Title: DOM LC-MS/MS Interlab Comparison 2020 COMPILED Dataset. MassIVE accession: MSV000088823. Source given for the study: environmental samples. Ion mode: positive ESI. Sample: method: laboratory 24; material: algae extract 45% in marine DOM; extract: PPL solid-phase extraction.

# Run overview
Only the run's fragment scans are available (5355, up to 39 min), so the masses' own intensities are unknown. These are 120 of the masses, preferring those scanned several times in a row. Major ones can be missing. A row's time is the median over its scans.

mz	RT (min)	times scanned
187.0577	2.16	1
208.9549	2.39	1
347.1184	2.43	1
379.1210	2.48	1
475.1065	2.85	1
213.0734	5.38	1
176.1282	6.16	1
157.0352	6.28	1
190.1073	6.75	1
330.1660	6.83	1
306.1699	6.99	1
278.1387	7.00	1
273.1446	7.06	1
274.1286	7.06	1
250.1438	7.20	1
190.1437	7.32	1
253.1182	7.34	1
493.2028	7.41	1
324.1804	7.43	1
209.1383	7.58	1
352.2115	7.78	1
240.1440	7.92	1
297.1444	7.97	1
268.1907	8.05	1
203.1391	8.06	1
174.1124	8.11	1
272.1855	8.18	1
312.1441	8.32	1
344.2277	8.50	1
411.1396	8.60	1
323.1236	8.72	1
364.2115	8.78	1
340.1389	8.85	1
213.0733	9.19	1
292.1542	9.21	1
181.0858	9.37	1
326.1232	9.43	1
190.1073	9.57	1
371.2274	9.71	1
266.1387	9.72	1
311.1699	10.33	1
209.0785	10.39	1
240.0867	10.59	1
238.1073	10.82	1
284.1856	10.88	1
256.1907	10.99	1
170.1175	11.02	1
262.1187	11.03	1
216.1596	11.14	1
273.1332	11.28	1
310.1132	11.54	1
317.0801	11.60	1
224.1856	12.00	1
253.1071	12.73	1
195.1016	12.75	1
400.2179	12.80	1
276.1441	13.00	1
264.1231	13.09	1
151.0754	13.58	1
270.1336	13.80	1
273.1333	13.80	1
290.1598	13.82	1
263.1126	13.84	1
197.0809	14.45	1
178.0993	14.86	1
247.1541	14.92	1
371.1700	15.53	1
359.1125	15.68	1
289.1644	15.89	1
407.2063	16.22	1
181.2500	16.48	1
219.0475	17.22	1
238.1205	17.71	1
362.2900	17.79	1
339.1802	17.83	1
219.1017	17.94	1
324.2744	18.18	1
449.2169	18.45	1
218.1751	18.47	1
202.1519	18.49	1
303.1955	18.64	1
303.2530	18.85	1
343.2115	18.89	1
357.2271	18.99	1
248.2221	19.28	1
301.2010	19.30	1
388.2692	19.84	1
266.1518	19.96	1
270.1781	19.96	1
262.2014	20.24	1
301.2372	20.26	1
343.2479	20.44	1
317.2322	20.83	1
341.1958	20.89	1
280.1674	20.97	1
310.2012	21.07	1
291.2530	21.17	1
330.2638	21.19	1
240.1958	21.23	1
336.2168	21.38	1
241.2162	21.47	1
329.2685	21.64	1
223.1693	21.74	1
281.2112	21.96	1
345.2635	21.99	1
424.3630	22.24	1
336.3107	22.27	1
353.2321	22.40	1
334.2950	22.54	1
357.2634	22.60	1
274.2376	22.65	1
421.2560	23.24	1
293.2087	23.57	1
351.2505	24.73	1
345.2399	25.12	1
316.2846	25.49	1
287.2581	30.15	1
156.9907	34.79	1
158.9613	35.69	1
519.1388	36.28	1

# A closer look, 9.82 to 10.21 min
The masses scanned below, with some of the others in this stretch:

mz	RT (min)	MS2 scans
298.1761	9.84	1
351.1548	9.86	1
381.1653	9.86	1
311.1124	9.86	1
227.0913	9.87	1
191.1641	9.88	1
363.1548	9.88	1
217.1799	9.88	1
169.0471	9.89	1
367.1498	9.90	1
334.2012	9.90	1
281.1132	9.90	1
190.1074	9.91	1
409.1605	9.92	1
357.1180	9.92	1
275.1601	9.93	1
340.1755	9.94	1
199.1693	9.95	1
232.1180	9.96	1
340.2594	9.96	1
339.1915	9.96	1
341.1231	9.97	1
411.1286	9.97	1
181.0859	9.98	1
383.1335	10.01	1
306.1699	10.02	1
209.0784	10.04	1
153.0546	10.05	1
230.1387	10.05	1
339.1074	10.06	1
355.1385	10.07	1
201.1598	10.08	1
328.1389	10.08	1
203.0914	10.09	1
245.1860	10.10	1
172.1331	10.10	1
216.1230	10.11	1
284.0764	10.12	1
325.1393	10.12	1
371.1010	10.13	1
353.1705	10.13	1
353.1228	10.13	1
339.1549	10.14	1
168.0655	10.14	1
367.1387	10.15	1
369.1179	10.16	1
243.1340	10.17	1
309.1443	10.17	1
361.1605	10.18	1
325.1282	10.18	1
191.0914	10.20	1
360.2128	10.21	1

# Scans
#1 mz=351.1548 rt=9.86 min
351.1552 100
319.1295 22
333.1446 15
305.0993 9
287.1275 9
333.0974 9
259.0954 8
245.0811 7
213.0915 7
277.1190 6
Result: Losses from the precursor: H2O to 333.1446, CH4O to 319.1295. Ion formula probably C17H23N2O6+. A better scan would help confirm this. Confidence 0.74.

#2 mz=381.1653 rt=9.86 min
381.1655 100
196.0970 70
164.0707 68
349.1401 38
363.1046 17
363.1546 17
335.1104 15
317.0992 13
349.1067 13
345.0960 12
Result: Losses from the precursor: H2O to 363.1546, CH4O to 349.1401. C18H25N2O7+; most likely C18H24N2O7 as [M+H]+. No structure assigned. A better scan would help confirm this. Confidence 0.80.

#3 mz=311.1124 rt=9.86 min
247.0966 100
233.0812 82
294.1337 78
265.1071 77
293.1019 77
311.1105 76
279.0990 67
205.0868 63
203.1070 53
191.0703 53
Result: Losses from the precursor: H2O to 293.1019, CH2O2 to 265.1071, CH2O2 + H2O to 247.0966. C15H19O7+; most likely C15H18O7 as [M+H]+. No structure assigned. Confidence 0.75.

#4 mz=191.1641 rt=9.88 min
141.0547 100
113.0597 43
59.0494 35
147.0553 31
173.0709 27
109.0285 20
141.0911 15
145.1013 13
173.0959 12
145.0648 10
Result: Composition C10H23O3+; not identified further. A better scan would help confirm this. Some main peaks are unassigned, so the spectrum may be mixed.

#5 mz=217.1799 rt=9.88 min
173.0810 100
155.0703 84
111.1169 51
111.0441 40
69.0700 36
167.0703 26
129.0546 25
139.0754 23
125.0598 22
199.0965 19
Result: C12H25O3+; most likely C12H24O3 as [M+H]+. No structure assigned. Some main peaks are unassigned, so the spectrum may be mixed.

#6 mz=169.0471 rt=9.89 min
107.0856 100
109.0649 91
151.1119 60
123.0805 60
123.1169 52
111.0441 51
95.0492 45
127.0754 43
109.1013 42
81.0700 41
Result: Ion formula probably C6H10NaO4+. This spectrum alone may not be enough to confirm it. Some main peaks are unassigned, so the spectrum may be mixed.

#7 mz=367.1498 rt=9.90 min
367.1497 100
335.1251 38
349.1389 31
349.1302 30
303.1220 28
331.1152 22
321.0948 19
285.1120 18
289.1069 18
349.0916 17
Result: Losses from the precursor: H2O to 349.1389. Ion formula probably C17H23N2O7+. Another ion of the same compound would help confirm this. Confidence 0.63.

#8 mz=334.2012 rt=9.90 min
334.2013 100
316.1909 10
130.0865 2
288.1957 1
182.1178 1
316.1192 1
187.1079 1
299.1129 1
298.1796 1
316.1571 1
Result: Losses from the precursor: H2O to 316.1909, CH2O2 to 288.1957. [M+H]+ of C19H27NO4; best candidate, uncertain: Drotebanol, COc1ccc2c(c1OC)C13CCN(C)C(C2)C1(O)CCC(O)C3. Confidence 0.50.
Candidates for C19H27NO4 [M+H]+, with the chance of each:
- Drotebanol, COc1ccc2c(c1OC)C13CCN(C)C(C2)C1(O)CCC(O)C3, p=50%
- C=C1CC(O)C2C(OC(=O)C2N2CCCCC2)C2C(C)C(=O)CC12, p=6%
- other, p=44%

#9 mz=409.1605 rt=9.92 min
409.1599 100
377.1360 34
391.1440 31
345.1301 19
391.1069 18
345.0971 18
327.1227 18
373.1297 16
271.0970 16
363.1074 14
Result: No formula scored well. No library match.

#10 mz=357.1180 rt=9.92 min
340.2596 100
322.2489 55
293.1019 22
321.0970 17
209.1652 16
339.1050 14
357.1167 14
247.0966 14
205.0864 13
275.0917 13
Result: Losses from the precursor: 2 H2O to 321.0970, CH2O2 + H2O to 293.1019. C16H21O9+; most likely C16H20O9 as [M+H]+. No structure assigned.

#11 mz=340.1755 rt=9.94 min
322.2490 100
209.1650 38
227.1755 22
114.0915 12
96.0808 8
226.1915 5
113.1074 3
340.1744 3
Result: Composition C17H26NO6+; not identified further. A better scan would help confirm this. Some main peaks are unassigned, so the spectrum may be mixed.

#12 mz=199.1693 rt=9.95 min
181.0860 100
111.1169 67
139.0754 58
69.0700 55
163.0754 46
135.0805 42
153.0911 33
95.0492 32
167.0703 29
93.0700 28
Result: Composition C12H23O2+; not identified further. Some main peaks are unassigned, so the spectrum may be mixed.

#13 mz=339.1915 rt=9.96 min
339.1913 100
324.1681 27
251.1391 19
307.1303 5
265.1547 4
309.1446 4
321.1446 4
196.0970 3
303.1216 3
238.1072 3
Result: Ranked ion formulas (unconfirmed): C17H27N2O5+, score 0.33. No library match.

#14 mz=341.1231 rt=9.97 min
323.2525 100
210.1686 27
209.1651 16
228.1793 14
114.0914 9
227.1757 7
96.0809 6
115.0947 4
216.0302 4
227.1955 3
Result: Composition C16H21O8+; not identified further. A better scan would help confirm this. Some main peaks are unassigned, so the spectrum may be mixed.

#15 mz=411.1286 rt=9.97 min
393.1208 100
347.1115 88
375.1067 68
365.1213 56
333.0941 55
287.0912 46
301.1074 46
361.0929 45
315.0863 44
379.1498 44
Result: Losses from the precursor: 2 H2O to 375.1067. C19H23O10+; most likely C19H22O10 as [M+H]+. No structure assigned. Confidence 0.87.

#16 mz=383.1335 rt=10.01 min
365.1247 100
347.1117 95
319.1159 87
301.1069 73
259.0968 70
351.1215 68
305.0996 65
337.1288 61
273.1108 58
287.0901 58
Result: Losses from the precursor: 2 H2O to 347.1117, CH2O2 to 337.1288. No formula scored well. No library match.

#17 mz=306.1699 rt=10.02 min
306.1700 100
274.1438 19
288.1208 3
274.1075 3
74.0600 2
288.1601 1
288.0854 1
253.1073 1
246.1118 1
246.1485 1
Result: Losses from the precursor: CH4O to 274.1438. C17H24NO4+; most likely C17H23NO4 as [M+H]+. No structure assigned. Confidence 0.72.

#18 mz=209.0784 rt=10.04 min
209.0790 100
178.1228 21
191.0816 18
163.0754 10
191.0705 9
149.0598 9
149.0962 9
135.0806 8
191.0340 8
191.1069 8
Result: Ion formula probably C9H14NaO4+. A better scan would help confirm this.

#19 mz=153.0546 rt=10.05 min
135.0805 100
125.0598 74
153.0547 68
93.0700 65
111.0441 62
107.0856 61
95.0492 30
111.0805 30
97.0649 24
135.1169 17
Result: Losses from the precursor: CO to 125.0598, C2H2O to 111.0441. Composition C8H9O3+; not identified further. Confidence 1.00.

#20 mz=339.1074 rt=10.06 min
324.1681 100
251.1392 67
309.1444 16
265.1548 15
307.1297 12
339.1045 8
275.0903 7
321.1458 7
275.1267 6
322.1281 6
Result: Ion formula probably C16H19O8+.

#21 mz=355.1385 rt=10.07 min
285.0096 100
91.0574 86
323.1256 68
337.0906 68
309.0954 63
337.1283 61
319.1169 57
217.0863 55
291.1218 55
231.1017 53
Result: Losses from the precursor: H2O to 337.1283, 2 H2O to 319.1169, CH2O2 + H2O to 291.1218. C17H23O8+; most likely C17H22O8 as [M+H]+. No structure assigned. Confidence 0.93.

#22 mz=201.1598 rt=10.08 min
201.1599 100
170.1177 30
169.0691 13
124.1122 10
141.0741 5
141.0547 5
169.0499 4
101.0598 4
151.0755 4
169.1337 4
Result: Losses from the precursor: CH5N to 170.1177, CH4O to 169.1337. Ion formula probably C10H21N2O2+. Confidence 0.82.

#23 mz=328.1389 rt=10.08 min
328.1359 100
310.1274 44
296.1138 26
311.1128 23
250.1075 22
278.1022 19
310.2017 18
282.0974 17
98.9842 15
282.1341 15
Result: Losses from the precursor: NH3 to 311.1128, H2O to 310.1274, CH4O to 296.1138, C2H6O to 282.0974. No formula scored well. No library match.

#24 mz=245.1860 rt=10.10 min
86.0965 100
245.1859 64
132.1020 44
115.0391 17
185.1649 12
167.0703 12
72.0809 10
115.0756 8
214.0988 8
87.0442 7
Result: Losses from the precursor: C2H4O2 to 185.1649. C12H25N2O3+; most likely C12H24N2O3 as [M+H]+. No structure assigned. Confidence 0.89. Class: Carboxylic acids and derivatives.
Candidates for C12H24N2O3 [M+H]+, with the chance of each:
- H-Leu-Ile-OH, CCC(C)C(NC(=O)C(N)CC(C)C)C(=O)O, p=13%
- other, p=87%

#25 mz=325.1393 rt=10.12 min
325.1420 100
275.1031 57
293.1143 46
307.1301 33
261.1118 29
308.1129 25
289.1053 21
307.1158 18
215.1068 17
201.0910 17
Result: Losses from the precursor: NH3 to 308.1129, H2O to 307.1301, CH4O to 293.1143. No formula scored well. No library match.

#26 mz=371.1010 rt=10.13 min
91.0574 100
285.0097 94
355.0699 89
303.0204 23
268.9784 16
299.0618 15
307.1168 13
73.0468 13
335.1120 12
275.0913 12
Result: Likely siloxane background ion. Confidence 0.55.

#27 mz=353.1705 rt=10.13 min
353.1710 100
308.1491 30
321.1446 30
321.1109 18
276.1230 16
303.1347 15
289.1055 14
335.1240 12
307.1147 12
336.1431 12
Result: Losses from the precursor: NH3 to 336.1431, CH4O to 321.1446, CH3NO to 308.1491. Ion formula probably C17H25N2O6+. Confidence 0.56.

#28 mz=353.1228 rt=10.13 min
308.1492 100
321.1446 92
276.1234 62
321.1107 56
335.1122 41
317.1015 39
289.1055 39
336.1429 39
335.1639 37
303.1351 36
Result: Losses from the precursor: H2O to 335.1122, 2 H2O to 317.1015. Ion formula probably C17H21O8+.

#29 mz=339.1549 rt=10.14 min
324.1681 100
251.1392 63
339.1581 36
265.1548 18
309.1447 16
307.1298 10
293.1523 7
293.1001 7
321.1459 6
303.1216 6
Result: Losses from the precursor: CH2O to 309.1447, CH4O to 307.1298, C2H2O3 to 265.1548. Ion formula probably C16H23N2O6+. Confidence 0.52.

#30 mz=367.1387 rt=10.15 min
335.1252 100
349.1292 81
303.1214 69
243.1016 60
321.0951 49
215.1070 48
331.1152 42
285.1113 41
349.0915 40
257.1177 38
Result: Losses from the precursor: H2O to 349.1292. C18H23O8+; most likely C18H22O8 as [M+H]+. No structure assigned. Confidence 0.89.

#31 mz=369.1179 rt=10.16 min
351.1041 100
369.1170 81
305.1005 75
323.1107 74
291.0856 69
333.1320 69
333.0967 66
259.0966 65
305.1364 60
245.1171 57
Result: Losses from the precursor: 2 H2O to 333.0967. C17H21O9+; most likely C17H20O9 as [M+H]+. No structure assigned. Confidence 0.77.

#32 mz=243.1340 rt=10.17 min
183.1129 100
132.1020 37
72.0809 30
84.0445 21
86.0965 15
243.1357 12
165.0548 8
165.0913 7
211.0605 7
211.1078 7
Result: Losses from the precursor: C2H4O2 to 183.1129. C11H19N2O4+; most likely C11H18N2O4 as [M+H]+. No structure assigned. Confidence 0.71. Class: Carboxylic acids and derivatives.

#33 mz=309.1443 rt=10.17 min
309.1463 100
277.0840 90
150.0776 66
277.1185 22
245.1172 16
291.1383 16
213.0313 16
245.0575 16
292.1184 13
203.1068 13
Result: Losses from the precursor: NH3 to 292.1184, CH4O to 277.1185. Ion formula probably C15H21N2O5+. A better scan would help confirm this.

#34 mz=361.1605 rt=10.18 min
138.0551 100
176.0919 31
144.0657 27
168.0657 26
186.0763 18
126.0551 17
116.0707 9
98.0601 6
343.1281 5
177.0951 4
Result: Ion formula probably C15H25N2O8+. Confidence 0.62.
Candidates, with the chance of each:
- COC(=O)C(C)NC(=O)C(C)OC1C(O)C2COC(O2)C1NC(C)=O as [M+H]+ (in silico), p=9%
- COC(=O)C(C)NC(=O)C(C)OC1C(O)C(CO)OC(O)C1NC(C)=O as [M+H-H2O]+ (in silico), p=4%
- other, p=87%

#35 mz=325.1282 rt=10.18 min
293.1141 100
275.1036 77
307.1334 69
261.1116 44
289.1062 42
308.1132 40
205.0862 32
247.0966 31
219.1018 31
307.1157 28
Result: Losses from the precursor: 2 H2O to 289.1062, CH2O2 + H2O to 261.1116. C16H21O7+; most likely C16H20O7 as [M+H]+. No structure assigned. Confidence 0.87.

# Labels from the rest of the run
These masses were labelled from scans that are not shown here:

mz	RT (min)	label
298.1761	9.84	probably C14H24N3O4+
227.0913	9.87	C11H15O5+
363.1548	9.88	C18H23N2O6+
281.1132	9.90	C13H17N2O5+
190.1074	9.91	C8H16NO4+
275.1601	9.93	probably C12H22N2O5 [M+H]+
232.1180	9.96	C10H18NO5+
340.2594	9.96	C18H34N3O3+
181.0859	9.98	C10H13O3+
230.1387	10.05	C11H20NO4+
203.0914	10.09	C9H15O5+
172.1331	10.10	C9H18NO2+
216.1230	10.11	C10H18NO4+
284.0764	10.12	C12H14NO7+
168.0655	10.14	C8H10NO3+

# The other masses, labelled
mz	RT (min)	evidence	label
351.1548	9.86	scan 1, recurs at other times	tentatively C17H23N2O6+ (perhaps background, or a peak's tail)
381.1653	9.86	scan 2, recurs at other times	probably C18H24N2O7 [M+H]+ (perhaps background, or a peak's tail)
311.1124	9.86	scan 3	probably C15H18O7 [M+H]+
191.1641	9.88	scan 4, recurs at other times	probably C10H23O3+ (the spectrum may be mixed) (perhaps background, or a peak's tail)
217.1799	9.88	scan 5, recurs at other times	probably C12H24O3 [M+H]+ (the spectrum may be mixed) (perhaps background, or a peak's tail)
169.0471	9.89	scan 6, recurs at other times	tentatively C6H10NaO4+ (the spectrum may be mixed) (perhaps background, or a peak's tail)
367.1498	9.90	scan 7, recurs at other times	tentatively C17H23N2O7+ (perhaps background, or a peak's tail)
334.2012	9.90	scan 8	tentatively Drotebanol, C19H27NO4 [M+H]+
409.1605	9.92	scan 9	unassigned
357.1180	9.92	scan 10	probably C16H20O9 [M+H]+
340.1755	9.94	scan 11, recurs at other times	probably C17H26NO6+ (the spectrum may be mixed) (perhaps background, or a peak's tail)
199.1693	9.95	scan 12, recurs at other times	probably C12H23O2+ (the spectrum may be mixed) (perhaps background, or a peak's tail)
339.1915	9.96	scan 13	unassigned
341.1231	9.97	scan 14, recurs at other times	probably C16H21O8+ (the spectrum may be mixed) (perhaps background, or a peak's tail)
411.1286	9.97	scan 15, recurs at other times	probably C19H22O10 [M+H]+ (perhaps background, or a peak's tail)
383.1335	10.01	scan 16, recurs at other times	unassigned (perhaps background, or a peak's tail)
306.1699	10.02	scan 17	probably C17H23NO4 [M+H]+
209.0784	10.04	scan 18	tentatively C9H14NaO4+
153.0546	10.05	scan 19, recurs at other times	C8H9O3+ (perhaps background, or a peak's tail)
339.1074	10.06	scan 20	tentatively C16H19O8+
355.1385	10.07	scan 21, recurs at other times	probably C17H22O8 [M+H]+ (perhaps background, or a peak's tail)
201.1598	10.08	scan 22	tentatively C10H21N2O2+
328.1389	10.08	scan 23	unassigned
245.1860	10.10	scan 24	probably C12H24N2O3 [M+H]+
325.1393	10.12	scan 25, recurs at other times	unassigned (perhaps background, or a peak's tail)
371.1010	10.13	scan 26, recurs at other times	probably a siloxane background ion (perhaps background, or a peak's tail)
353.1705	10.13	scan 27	tentatively C17H25N2O6+
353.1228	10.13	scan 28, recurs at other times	tentatively C17H21O8+ (perhaps background, or a peak's tail)
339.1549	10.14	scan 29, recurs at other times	tentatively C16H23N2O6+ (perhaps background, or a peak's tail)
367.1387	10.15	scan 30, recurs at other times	probably C18H22O8 [M+H]+ (perhaps background, or a peak's tail)
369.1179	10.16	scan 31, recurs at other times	probably C17H20O9 [M+H]+ (perhaps background, or a peak's tail)
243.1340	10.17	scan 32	probably C11H18N2O4 [M+H]+
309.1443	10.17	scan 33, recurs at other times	tentatively C15H21N2O5+ (perhaps background, or a peak's tail)
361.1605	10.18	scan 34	tentatively C15H25N2O8+
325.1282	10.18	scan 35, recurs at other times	probably C16H20O7 [M+H]+ (perhaps background, or a peak's tail)
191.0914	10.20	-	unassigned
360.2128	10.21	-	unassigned